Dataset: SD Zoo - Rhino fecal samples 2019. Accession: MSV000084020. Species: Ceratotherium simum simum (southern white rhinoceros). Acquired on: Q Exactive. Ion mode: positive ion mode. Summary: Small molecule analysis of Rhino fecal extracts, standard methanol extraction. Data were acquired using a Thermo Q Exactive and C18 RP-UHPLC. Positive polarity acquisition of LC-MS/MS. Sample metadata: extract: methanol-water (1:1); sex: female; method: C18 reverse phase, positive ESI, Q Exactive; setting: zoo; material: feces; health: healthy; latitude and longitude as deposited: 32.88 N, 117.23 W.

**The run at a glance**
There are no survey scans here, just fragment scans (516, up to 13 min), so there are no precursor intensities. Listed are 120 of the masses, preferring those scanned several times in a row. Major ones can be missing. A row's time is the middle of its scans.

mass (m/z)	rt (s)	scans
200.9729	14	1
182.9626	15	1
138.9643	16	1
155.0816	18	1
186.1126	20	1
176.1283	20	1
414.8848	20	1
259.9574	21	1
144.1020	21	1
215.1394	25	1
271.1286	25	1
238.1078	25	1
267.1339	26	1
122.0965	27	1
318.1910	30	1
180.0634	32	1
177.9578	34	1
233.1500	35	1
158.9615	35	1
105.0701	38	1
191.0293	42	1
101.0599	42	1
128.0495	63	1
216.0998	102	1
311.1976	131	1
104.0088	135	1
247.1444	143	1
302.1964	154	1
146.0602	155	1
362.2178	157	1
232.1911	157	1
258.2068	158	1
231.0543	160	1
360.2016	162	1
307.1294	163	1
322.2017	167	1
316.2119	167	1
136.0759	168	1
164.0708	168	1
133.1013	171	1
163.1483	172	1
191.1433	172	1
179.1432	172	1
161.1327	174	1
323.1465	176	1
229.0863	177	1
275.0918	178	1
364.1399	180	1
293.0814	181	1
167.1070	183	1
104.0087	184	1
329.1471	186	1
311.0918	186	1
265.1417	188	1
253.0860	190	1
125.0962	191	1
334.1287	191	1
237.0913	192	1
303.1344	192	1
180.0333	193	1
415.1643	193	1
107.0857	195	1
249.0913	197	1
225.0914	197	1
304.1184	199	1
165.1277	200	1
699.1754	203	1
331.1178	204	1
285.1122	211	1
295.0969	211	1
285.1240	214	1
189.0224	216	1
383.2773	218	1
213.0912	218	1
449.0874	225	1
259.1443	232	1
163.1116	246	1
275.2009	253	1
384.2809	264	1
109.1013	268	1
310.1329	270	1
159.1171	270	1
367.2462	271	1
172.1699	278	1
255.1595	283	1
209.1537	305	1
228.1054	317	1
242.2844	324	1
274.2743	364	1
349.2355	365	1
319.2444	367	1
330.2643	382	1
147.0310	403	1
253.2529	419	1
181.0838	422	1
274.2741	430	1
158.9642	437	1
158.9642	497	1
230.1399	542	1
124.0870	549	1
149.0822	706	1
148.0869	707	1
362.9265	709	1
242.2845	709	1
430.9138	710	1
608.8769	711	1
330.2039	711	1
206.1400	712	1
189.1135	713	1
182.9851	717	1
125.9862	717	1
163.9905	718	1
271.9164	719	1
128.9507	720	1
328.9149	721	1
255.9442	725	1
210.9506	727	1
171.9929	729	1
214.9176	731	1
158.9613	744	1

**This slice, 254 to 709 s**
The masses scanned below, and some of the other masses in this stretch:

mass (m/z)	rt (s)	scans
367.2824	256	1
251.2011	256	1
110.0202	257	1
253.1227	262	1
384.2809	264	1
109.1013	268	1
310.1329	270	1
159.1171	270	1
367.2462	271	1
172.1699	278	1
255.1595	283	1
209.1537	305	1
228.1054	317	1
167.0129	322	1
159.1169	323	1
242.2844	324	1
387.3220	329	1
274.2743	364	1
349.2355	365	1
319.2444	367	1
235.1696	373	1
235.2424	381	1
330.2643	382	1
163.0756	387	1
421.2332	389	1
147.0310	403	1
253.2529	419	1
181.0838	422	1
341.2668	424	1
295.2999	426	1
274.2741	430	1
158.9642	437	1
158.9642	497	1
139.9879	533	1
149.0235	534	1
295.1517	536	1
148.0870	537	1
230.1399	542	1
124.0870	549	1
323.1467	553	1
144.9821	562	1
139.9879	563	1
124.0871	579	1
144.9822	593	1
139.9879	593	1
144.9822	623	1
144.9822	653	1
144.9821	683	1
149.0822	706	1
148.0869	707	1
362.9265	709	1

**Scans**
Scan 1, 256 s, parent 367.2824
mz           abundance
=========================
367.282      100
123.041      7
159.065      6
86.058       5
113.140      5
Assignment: Ion formula probably C20H40NaO4+. A better scan would help confirm this.

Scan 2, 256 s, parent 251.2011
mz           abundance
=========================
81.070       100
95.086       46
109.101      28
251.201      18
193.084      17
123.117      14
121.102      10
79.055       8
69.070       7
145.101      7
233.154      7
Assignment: Likely formula C16H26O2 ([M+H]+, ion C16H27O2+).
Peaks:
- m/z 69.070 C5H9+ loss of C11H18O2
- m/z 79.055 C6H7+ loss of C10H20O2
- m/z 81.070 C6H9+ loss of C10H18O2
- m/z 95.086 C7H11+ loss of C9H16O2
- m/z 109.101 C8H13+ loss of C8H14O2
- m/z 121.102 C9H13+ loss of C7H14O2
- m/z 123.117 C9H15+ loss of C7H12O2
- m/z 251.201 C16H27O2+ precursor

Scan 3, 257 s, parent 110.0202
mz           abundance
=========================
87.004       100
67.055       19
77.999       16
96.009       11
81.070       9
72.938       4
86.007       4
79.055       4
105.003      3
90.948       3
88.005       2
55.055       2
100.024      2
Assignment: Unknown.

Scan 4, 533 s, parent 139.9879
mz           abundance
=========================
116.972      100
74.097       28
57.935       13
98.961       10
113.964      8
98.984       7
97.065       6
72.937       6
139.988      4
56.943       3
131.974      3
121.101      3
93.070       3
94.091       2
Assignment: Reads as inorganic or metal-containing ion.

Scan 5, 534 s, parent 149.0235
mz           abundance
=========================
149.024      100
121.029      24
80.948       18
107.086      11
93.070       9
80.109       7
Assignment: The ion is C8H5O3+.

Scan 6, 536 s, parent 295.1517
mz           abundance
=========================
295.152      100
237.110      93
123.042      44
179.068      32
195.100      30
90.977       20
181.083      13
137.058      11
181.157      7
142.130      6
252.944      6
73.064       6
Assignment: Likely formula C14H24O5 ([M+Na]+, ion C14H24NaO5+).
Chance of each structure for C14H24O5 [M+Na]+:
- 10% CC(CC1COC(C)(C)O1)C1OC(C)(C)OC1C=O
- 5% CC=CC1OC(C)(C)OC1C(O)C1COC(C)(C)O1
- 85% none of these
Peaks:
- m/z 73.064 C4H9O+
- m/z 123.042 C5H8NaO2+ loss of C9H16O3
- m/z 137.058 C6H10NaO2+ loss of C8H14O3
- m/z 179.068 C8H12NaO3+ loss of C6H12O2
- m/z 181.083 C8H14NaO3+ loss of C6H10O2
- m/z 181.157 C10H22NaO+ loss of C4H2O4
- m/z 195.100 C9H16NaO3+ loss of C5H8O2
- m/z 237.110 C11H18NaO4+ loss of C3H6O
- m/z 295.152 C14H24NaO5+ precursor

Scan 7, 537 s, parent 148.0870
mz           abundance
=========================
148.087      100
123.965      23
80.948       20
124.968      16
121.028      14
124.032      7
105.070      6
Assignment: The ion is C8H10N3+. A better scan would help confirm this.

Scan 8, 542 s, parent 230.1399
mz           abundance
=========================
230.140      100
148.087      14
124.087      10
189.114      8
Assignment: Ion formula probably C12H16N5+.
Peaks:
- m/z 124.087 C6H10N3+ loss of C6H6N2
- m/z 148.087 C8H10N3+ loss of C4H6N2
- m/z 189.114 C10H13N4+ loss of C2H3N
- m/z 230.140 C12H16N5+ precursor

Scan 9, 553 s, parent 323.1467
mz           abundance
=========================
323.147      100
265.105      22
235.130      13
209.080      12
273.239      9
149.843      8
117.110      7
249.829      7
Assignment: Ion formula probably C15H24NaO6+.
Peaks:
- m/z 209.080 C9H14NaO4+ loss of C6H10O2
- m/z 235.130 C12H20NaO3+ loss of C3H4O3
- m/z 265.105 C12H18NaO5+ loss of C3H6O
- m/z 323.147 C15H24NaO6+ precursor

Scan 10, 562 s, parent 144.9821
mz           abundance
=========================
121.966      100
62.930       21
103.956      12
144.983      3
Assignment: Reads as inorganic or metal-containing ion.

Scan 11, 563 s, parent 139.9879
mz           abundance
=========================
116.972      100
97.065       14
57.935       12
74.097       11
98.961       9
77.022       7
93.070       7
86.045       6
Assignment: Reads as inorganic or metal-containing ion.

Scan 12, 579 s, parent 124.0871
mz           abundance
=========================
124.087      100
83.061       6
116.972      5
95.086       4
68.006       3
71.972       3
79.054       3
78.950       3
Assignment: The ion is C6H10N3+.

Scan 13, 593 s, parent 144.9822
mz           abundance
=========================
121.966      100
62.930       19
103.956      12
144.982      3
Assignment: Reads as inorganic or metal-containing ion.

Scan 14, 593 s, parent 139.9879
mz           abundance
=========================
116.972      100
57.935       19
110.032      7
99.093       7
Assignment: Reads as inorganic or metal-containing ion.

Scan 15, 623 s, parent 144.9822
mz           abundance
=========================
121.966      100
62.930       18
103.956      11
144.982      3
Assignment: Reads as inorganic or metal-containing ion.

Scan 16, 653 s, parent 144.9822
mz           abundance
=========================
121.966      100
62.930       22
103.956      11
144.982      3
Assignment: Reads as inorganic or metal-containing ion.

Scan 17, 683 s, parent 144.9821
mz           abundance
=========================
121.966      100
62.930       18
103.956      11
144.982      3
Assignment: Reads as inorganic or metal-containing ion.

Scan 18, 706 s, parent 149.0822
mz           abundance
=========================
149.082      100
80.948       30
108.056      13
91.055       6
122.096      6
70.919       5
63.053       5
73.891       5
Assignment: The ion is C7H9N4+. A better scan would help confirm this.

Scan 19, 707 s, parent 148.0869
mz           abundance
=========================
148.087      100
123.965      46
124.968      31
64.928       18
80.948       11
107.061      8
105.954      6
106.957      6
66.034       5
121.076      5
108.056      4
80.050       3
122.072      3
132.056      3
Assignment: Ion formula probably C8H10N3+.

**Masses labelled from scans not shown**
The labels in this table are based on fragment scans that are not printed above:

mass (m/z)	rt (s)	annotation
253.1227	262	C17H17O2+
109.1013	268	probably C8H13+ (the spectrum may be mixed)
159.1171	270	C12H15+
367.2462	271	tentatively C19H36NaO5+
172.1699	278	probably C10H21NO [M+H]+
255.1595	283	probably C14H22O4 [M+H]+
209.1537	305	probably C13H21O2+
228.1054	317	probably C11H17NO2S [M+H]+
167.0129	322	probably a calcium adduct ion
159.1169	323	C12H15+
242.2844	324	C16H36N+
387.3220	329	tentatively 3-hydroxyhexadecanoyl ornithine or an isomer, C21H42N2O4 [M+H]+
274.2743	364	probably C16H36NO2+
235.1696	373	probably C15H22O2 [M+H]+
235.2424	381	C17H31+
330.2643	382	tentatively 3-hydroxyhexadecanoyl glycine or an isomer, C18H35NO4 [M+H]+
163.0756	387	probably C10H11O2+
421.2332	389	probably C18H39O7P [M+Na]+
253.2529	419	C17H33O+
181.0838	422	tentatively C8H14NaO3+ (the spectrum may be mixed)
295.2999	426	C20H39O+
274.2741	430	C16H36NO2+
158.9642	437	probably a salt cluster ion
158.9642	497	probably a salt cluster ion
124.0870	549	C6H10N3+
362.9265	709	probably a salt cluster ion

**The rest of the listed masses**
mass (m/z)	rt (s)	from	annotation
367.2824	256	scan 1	tentatively C20H40NaO4+
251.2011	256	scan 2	probably C16H26O2 [M+H]+
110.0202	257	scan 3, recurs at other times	unknown (perhaps background, or a peak's tail)
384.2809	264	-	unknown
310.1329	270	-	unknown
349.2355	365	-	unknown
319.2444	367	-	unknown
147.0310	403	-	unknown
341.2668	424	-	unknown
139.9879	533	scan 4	probably an inorganic or metal-containing ion
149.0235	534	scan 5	probably C8H5O3+
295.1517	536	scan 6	probably C14H24O5 [M+Na]+
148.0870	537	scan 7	probably C8H10N3+
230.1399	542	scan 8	tentatively C12H16N5+
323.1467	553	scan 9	tentatively C15H24NaO6+
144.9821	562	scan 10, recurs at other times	probably an inorganic or metal-containing ion (perhaps background, or a peak's tail)
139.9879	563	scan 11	probably an inorganic or metal-containing ion
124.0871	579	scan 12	probably C6H10N3+
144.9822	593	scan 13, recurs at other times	probably an inorganic or metal-containing ion (perhaps background, or a peak's tail)
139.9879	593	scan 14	probably an inorganic or metal-containing ion
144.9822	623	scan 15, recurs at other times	probably an inorganic or metal-containing ion (perhaps background, or a peak's tail)
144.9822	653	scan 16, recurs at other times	probably an inorganic or metal-containing ion (perhaps background, or a peak's tail)
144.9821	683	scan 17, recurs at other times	probably an inorganic or metal-containing ion (perhaps background, or a peak's tail)
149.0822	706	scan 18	probably C7H9N4+
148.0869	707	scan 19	tentatively C8H10N3+